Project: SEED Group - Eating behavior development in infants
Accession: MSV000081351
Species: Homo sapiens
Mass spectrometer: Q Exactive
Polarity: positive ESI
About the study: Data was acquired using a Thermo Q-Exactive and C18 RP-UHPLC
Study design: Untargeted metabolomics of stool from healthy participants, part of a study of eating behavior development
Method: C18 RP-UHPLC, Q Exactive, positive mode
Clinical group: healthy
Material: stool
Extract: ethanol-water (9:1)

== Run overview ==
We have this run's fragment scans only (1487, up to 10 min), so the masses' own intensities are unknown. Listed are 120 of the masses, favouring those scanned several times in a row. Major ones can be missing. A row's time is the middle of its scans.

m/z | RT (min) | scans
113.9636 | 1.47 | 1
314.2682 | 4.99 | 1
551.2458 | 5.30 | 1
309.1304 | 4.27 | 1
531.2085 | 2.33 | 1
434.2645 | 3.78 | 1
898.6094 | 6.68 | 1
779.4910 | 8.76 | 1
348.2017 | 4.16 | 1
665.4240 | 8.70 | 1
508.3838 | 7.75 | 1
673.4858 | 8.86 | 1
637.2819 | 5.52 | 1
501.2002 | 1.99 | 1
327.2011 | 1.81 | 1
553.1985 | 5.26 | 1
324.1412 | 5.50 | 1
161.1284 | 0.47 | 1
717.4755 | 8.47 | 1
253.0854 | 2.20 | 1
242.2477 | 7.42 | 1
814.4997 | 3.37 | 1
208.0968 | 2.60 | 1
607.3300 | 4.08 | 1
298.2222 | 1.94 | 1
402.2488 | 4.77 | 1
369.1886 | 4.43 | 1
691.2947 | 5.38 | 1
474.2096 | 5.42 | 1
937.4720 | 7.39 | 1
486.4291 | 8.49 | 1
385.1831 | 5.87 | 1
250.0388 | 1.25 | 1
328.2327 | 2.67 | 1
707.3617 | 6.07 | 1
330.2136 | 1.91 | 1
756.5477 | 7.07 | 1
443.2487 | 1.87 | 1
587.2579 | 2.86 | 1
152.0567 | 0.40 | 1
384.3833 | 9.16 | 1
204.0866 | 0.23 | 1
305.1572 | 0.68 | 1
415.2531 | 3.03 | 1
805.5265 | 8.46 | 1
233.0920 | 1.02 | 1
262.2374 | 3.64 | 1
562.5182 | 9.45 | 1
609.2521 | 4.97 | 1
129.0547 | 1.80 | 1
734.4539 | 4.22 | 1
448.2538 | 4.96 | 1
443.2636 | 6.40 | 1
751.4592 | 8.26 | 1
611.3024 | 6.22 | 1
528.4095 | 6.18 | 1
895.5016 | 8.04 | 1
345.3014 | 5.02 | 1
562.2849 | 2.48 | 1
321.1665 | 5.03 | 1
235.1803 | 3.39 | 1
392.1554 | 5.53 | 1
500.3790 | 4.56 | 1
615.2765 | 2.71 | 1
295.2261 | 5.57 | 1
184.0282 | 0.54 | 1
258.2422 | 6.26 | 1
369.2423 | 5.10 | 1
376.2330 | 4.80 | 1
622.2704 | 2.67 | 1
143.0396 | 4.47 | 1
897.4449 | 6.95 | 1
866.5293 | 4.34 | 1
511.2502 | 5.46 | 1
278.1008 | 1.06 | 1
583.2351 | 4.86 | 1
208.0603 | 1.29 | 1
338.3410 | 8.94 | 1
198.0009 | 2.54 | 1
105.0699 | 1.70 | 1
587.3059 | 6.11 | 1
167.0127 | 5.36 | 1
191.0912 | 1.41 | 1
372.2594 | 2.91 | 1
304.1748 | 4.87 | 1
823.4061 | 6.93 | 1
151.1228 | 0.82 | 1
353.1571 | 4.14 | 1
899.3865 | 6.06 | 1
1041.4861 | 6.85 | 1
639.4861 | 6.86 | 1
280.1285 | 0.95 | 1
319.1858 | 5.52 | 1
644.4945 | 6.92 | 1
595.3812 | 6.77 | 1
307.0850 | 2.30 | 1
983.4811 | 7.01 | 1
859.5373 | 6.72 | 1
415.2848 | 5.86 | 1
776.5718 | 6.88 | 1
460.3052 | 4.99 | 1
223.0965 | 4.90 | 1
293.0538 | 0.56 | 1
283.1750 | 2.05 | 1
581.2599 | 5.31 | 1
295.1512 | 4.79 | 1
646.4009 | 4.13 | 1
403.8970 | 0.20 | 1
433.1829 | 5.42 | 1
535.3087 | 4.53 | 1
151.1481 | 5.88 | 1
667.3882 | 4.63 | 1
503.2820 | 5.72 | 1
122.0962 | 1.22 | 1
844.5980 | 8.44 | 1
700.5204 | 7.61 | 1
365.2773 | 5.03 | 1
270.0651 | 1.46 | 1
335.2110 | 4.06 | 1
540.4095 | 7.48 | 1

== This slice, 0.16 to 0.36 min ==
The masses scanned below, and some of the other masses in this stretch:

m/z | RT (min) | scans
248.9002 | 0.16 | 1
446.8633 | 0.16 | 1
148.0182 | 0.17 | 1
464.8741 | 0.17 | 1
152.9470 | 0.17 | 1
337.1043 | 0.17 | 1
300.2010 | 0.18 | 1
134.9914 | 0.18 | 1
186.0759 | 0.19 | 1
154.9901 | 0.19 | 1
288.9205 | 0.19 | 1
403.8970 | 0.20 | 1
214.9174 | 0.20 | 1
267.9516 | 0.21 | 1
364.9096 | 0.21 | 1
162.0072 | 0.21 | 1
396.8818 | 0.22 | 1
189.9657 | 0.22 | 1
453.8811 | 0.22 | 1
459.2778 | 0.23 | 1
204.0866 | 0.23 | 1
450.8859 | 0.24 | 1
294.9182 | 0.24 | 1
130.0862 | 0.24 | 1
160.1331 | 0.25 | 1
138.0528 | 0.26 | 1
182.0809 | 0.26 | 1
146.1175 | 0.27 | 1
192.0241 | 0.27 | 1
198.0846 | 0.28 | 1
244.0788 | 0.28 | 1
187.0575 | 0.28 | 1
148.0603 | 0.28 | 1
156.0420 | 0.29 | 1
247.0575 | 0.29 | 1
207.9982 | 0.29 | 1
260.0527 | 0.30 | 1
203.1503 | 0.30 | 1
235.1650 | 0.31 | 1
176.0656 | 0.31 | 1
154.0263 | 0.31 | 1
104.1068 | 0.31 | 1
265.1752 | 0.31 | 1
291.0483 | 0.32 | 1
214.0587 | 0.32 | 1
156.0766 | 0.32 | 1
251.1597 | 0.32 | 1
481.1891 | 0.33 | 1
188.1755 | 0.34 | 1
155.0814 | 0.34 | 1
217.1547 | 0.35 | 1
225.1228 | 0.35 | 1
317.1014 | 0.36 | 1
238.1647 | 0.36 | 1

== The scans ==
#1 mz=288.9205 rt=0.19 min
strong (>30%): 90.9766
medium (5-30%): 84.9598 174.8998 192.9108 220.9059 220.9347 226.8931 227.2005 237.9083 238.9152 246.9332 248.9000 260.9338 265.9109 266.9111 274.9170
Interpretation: Reads as inorganic or metal-containing ion. Confidence 0.80.

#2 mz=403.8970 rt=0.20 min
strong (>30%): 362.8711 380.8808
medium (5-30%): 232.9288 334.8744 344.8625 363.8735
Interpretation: Reads as inorganic or metal-containing ion. Confidence 0.80.

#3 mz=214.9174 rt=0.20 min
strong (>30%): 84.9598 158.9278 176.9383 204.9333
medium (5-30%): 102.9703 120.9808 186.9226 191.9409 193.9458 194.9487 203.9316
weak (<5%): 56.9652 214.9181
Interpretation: Reads as inorganic or metal-containing ion. Confidence 0.80.

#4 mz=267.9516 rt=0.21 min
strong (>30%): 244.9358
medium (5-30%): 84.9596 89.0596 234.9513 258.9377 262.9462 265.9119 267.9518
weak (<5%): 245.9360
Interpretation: Reads as inorganic or metal-containing ion. Confidence 0.80.

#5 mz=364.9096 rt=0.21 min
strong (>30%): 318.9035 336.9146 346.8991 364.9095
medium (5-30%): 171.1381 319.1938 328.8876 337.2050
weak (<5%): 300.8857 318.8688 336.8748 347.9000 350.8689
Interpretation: Reads as inorganic or metal-containing ion. Confidence 0.80.

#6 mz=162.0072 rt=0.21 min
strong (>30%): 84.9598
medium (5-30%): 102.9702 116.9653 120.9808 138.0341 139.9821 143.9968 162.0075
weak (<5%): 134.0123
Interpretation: Reads as metal adduct ion. Confidence 0.64.

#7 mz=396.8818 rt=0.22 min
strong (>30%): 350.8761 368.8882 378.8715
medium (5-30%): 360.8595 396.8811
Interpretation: Reads as inorganic or metal-containing ion. Confidence 0.80.

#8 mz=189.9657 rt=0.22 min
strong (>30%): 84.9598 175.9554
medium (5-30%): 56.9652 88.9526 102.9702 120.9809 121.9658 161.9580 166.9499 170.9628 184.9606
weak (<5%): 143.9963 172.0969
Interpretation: Reads as inorganic or metal-containing ion. Confidence 0.80.

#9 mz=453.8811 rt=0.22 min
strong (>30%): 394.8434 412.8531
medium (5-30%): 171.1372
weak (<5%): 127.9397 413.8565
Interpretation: Reads as inorganic or metal-containing ion. Confidence 0.80.

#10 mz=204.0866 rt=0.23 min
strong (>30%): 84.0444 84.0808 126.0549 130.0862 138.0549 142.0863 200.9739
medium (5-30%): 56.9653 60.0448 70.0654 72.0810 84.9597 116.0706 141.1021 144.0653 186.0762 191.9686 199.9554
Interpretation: Tentatively N-acetylglucosamine, CC(=O)NC1C(O)OC(CO)C(O)C1O or a related isomer (C8H15NO6, [M+H-H2O]+). Confidence 0.58. Likely class: Organooxygen compounds.
Candidates, with the chance of each:
- N-acetylglucosamine, CC(=O)NC1C(O)OC(CO)C(O)C1O as [M+H-H2O]+: 36%
- CC1=NC2C(O1)OC(CO)C(O)C2O as [M+H]+: 7%
- N-Acetyl-D-Mannosamine, CC(=O)NC(C=O)C(O)C(O)C(O)CO as [M+H-H2O]+: 5%
- other: 52%
Peaks:
- 60.0448: C2H6NO+
- 70.0654: C4H8N+
- 72.0810: C4H10N+
- 84.0444: C4H6NO+
- 84.0808: C5H10N+
- 116.0706: C5H10NO2+ (loss of C3H4O3)
- 126.0549: C6H8NO2+ (loss of C2H6O3)
- 130.0862: C6H12NO2+ (loss of C2H2O3)
- 138.0549: C7H8NO2+
- 142.0863: C7H12NO2+ (loss of CH2O3)
- 144.0653: C6H10NO3+ (loss of C2H4O2)
- 186.0762: C8H12NO4+ (loss of H2O)

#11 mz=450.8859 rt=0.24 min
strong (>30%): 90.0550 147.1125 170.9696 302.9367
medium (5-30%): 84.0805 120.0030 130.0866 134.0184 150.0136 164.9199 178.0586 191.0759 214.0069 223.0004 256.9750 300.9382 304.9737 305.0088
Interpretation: Fragments with one fitting formula: 147.1125 C6H15N2O2+, 130.0866 C6H12NO2+, 90.0550 C3H8NO2+, 84.0805 C5H10N+. No formula scored well. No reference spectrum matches.

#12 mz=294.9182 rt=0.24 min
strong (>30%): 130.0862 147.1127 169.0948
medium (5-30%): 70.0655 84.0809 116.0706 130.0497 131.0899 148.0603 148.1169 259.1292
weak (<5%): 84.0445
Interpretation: Reads as inorganic or metal-containing ion. This scan alone may not settle the call. Confidence 0.57.

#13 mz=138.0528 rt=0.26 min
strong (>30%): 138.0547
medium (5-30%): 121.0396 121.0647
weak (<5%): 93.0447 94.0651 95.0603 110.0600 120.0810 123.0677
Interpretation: Fragments with one fitting formula: 93.0447 C5H5N2+. No formula scored well. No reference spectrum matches.

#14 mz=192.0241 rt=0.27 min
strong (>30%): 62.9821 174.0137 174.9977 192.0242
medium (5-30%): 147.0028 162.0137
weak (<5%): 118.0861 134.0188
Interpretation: Neutral losses: NH3 to 174.9977, H2O to 174.0137, CH2O to 162.0137, C5H7NO3 to 62.9821. No formula scored well. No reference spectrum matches.

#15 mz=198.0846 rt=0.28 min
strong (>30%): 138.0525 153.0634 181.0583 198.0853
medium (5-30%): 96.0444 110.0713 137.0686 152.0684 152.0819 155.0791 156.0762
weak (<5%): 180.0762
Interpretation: Level 3: C6H13N3O3 | [M+Na]+ | Citrulline or isomer | NC(=O)NCCCC(N)C(=O)O.
Peaks:
- 137.0686: C5H10N2NaO+ (loss of CH3NO2)
- 138.0525: C5H9NNaO2+ (loss of CH4N2O)
- 153.0634: C5H10N2NaO2+ (loss of CH3NO)
- 155.0791: C5H12N2NaO2+ (loss of HNCO)
- 181.0583: C6H10N2NaO3+ (loss of NH3)
- 198.0853: precursor

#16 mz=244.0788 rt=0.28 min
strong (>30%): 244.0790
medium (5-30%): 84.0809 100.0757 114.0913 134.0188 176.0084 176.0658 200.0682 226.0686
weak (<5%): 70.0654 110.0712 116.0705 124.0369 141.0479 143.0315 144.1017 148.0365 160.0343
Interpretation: C8H15NNaO6+; most likely C8H15NO6 as [M+Na]+. No structure assigned. Confidence 0.92. Likely class: Organooxygen compounds. This scan alone may not settle the call.
Candidates for C8H15NO6 [M+Na]+, with the chance of each:
- CN(C=O)C1C(O)OC(CO)C(O)C1O: 27%
- N-Acetyl-D-Mannosamine, CC(=O)NC(C=O)C(O)C(O)C(O)CO: 19%
- N-acetylglucosamine, CC(=O)NC1C(O)OC(CO)C(O)C1O: 10%
- other: 44%
Peaks:
- 70.0654: C4H8N+
- 84.0809: C5H10N+
- 100.0757: C5H10NO+
- 114.0913: C6H12NO+
- 116.0705: C5H10NO2+
- 124.0369: C4H7NNaO2+
- 143.0315: C4H8NaO4+
- 226.0686: C8H13NNaO5+ (loss of H2O)
- 244.0790: precursor

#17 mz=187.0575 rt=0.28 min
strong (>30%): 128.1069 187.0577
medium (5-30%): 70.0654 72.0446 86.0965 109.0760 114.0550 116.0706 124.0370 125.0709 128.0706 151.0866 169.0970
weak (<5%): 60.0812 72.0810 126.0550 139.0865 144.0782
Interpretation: Fragments with one fitting formula: 114.0550 C5H8NO2+. No formula scored well. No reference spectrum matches.

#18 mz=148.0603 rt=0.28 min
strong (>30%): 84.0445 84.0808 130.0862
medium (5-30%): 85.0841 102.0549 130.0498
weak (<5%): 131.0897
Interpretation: Composition C5H10NO4+; not identified further.

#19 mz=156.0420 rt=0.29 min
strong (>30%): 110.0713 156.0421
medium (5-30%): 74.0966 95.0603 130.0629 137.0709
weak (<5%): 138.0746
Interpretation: Tentative composition C3H11NO4P+. The call may need more than this one scan. Some main peaks are unassigned, so the spectrum may be mixed.

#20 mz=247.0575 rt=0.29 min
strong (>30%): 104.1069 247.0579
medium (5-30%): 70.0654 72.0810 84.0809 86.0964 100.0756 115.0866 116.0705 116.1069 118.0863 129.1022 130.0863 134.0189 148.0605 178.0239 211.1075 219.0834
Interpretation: Fragments with one fitting formula: 118.0863 C5H12NO2+, 116.0705 C5H10NO2+, 115.0866 C5H11N2O+, 86.0964 C5H12N+, 84.0809 C5H10N+, 72.0810 C4H10N+, 70.0654 C4H8N+. Possible markers: 86.0964 (leucine or isoleucine immonium), 84.0809 (lysine or pipecolate immonium). Candidate ion formulas, none certain: C9H15N2O2S2+ 0.10. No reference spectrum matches.

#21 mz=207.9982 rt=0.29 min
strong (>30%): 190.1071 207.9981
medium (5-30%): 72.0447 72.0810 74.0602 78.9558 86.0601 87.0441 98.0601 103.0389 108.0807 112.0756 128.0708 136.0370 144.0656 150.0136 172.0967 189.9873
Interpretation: Neutral losses: H2O to 189.9873, C5H7NO3 to 78.9558. No formula scored well. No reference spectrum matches.

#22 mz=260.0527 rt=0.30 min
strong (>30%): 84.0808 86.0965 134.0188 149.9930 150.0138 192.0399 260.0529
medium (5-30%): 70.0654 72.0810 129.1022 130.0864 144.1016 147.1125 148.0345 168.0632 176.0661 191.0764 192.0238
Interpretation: Elutes with scan 16, and together they fit one molecule, C8H15NO6, as [M+Na]+ there and [M+K]+ here. The ion is then C8H15KNO6+.

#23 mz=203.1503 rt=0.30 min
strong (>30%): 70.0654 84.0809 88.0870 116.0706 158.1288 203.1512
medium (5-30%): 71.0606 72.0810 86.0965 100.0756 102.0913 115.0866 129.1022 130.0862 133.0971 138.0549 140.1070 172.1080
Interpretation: C8H19N4O2+; most likely C8H18N4O2 as [M+H]+. No structure assigned. Confidence 0.95. Likely class: Carboxylic acids and derivatives.
Candidates for C8H18N4O2 [M+H]+, with the chance of each:
- Symmetric dimethylarginine, CN=C(NC)NCCCC(N)C(=O)O: 20%
- other: 80%
Peaks:
- 70.0654: C4H8N+
- 71.0606: C3H7N2+
- 72.0810: C4H10N+
- 84.0809: C5H10N+
- 86.0965: C5H12N+
- 88.0870: C3H10N3+
- 100.0756: C5H10NO+
- 102.0913: C5H12NO+
- 115.0866: C5H11N2O+ (loss of C3H8N2O)
- 116.0706: C5H10NO2+ (loss of C3H9N3)
- 129.1022: C6H13N2O+ (loss of C2H6N2O)
- 130.0862: C6H12NO2+ (loss of C2H7N3)
- 158.1288: C7H16N3O+ (loss of CH3NO)
- 172.1080: C7H14N3O2+ (loss of CH5N)
- 203.1512: precursor

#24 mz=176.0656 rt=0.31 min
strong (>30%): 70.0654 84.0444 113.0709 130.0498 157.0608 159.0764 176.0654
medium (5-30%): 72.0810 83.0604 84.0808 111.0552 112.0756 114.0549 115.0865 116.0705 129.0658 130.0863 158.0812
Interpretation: Fragments with one fitting formula: 130.0498 C5H8NO3+, 129.0658 C5H9N2O2+, 113.0709 C5H9N2O+, 111.0552 C5H7N2O+. No formula scored well. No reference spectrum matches.

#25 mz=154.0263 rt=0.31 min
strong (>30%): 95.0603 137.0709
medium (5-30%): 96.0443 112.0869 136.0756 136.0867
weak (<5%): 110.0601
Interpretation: Tentative composition C5H9KNO2+. This ion alone may not settle the call. Some main peaks are unassigned, so the spectrum may be mixed.

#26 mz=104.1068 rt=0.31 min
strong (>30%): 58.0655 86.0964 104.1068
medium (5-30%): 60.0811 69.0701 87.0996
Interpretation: Composition C5H14NO+; not identified further. Confidence 1.00.
Peaks:
- 58.0655: C3H8N+ (loss of C2H6O)
- 60.0811: C3H10N+ (loss of C2H4O)
- 69.0701: C5H9+ (loss of H2O + NH3)
- 86.0964: C5H12N+ (loss of H2O)
- 104.1068: precursor

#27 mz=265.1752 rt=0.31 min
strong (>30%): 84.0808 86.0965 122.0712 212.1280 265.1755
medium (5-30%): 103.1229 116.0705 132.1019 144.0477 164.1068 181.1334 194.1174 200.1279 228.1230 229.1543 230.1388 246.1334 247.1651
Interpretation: C11H25N2O5+; most likely C11H24N2O5 as [M+H]+. No structure assigned. Confidence 0.93. Likely class: Organooxygen compounds.
Candidates for C11H24N2O5 [M+H]+, with the chance of each:
- NCCCCCNCC(=O)C(O)C(O)C(O)CO (in silico): 11%
- NCCCCCNC(C=O)C(O)C(O)C(O)CO (in silico): 3%
- other: 86%
Peaks:
- 84.0808: C5H10N+
- 86.0965: C5H12N+
- 103.1229: C5H15N2+
- 116.0705: C5H10NO2+
- 132.1019: C6H14NO2+
- 164.1068: C10H14NO+
- 181.1334: C10H17N2O+
- 194.1174: C11H16NO2+
- 200.1279: C10H18NO3+
- 212.1280: C11H18NO3+ (loss of 2 H2O + NH3)
- 229.1543: C11H21N2O3+ (loss of 2 H2O)
- 230.1388: C11H20NO4+ (loss of H2O + NH3)
- 247.1651: C11H23N2O4+ (loss of H2O)
- 265.1755: precursor

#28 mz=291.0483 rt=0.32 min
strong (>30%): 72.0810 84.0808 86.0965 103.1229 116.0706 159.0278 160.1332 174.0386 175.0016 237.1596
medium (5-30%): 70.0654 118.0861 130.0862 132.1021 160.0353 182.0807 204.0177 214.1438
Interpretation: Fragments with one fitting formula: 116.0706 C5H10NO2+, 86.0965 C5H12N+, 84.0808 C5H10N+, 72.0810 C4H10N+, 70.0654 C4H8N+. Possible markers: 86.0965 (leucine or isoleucine immonium), 84.0808 (lysine or pipecolate immonium), 70.0654 (proline immonium). No formula scored well. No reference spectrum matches.

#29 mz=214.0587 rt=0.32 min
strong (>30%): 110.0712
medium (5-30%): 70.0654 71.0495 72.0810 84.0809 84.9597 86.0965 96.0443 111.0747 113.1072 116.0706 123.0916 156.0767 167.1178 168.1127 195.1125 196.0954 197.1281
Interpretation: Elutes with scan 15, and together they fit one molecule, C6H13N3O3, as [M+Na]+ there and [M+K]+ here. Going by this scan only: Tentative composition C9H9N3NaO2+. This ion alone may not settle the call.

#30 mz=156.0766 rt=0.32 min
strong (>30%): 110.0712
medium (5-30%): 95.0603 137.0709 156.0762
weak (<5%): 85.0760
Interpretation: [M+H]+ of C6H9N3O2, probably histidine, NC(Cc1c[nH]cn1)C(=O)O. Confidence 0.83.
Candidates for C6H9N3O2 [M+H]+, with the chance of each:
- histidine, NC(Cc1c[nH]cn1)C(=O)O: 83%
- other: 17%
Peaks:
- 85.0760: C4H9N2+ (loss of C2HNO2)
- 95.0603: C5H7N2+ (loss of CH3NO2)
- 110.0712: C5H8N3+ histidine immonium
- 156.0762: precursor

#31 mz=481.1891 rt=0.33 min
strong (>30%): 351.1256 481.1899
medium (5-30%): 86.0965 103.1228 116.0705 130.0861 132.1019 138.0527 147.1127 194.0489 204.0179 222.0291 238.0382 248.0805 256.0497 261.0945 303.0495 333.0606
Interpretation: Fragments with one fitting formula: 147.1127 C6H15N2O2+, 116.0705 C5H10NO2+, 103.1228 C5H15N2+, 86.0965 C5H12N+. Possible markers: 86.0965 (leucine or isoleucine immonium). No formula scored well. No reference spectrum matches.

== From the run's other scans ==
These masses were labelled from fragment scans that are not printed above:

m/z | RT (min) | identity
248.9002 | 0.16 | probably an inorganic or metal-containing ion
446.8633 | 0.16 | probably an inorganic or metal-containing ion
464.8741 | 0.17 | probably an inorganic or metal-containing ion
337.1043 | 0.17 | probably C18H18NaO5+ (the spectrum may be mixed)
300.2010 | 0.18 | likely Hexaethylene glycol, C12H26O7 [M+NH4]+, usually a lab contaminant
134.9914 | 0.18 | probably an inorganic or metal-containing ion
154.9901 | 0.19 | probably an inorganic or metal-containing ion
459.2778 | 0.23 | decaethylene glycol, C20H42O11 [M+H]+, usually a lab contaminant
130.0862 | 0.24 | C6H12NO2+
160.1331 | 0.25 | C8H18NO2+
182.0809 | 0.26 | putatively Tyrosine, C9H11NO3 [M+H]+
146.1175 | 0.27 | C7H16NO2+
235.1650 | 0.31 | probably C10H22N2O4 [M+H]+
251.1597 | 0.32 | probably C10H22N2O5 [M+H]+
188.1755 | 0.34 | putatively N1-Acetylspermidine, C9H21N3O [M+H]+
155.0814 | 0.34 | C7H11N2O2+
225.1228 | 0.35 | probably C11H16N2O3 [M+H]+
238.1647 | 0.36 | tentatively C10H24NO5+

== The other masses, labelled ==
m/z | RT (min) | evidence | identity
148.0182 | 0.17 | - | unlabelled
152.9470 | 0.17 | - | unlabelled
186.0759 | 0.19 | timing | probably [M+H-2H2O]+ of the molecule that gives 204.0866 (tentatively N-acetylglucosamine or an isomer)
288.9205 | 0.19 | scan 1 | probably an inorganic or metal-containing ion
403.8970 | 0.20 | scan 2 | probably an inorganic or metal-containing ion
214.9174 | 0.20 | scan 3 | probably an inorganic or metal-containing ion
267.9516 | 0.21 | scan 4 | probably an inorganic or metal-containing ion
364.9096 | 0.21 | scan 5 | probably an inorganic or metal-containing ion
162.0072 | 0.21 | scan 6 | probably a metal adduct ion
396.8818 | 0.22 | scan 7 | probably an inorganic or metal-containing ion
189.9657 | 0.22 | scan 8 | probably an inorganic or metal-containing ion
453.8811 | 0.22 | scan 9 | probably an inorganic or metal-containing ion
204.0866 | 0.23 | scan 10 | tentatively N-acetylglucosamine or an isomer, C8H15NO6 [M+H-H2O]+
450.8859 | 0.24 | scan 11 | unlabelled
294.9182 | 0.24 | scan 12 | probably an inorganic or metal-containing ion
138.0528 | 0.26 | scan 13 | unlabelled
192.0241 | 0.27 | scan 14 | unlabelled
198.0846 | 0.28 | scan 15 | tentatively Citrulline or an isomer, C6H13N3O3 [M+Na]+
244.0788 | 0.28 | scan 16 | probably C8H15NO6 [M+Na]+
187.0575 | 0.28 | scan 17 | unlabelled
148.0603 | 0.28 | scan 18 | probably C5H10NO4+
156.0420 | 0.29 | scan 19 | tentatively C3H11NO4P+ (the spectrum may be mixed)
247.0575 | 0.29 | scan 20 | unlabelled
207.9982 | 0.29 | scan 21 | unlabelled
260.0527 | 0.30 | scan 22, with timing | probably [M+K]+ of the molecule that gives 244.0788 (C8H15NO6)
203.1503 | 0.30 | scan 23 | probably C8H18N4O2 [M+H]+
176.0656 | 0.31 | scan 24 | unlabelled
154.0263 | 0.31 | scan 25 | tentatively C5H9KNO2+ (the spectrum may be mixed)
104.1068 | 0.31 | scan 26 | C5H14NO+
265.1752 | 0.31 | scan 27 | probably C11H24N2O5 [M+H]+
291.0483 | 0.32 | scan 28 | unlabelled
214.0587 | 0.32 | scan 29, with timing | tentatively C9H9N3NaO2+, though it may just be [M+K]+ of the molecule that gives 198.0846 (tentatively Citrulline or an isomer)
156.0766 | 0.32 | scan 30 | likely histidine, C6H9N3O2 [M+H]+
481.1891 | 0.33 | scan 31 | unlabelled
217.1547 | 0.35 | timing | probably [M+H-H2O]+ of the molecule that gives 235.1650 (C10H22N2O4)
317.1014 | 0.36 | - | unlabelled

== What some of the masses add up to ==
- At 0.23 min, 2 masses probably come from one molecule, tentatively N-acetylglucosamine or an isomer (C8H15NO6): 204.0866 [M+H-H2O]+ and 186.0759 [M+H-2H2O]+.
- At 0.28 min, 2 masses probably come from one molecule, C8H15NO6: 244.0788 [M+Na]+ and 260.0527 [M+K]+.
- At 0.31 min, 2 masses probably come from one molecule, C10H22N2O4: 235.1650 [M+H]+ and 217.1547 [M+H-H2O]+.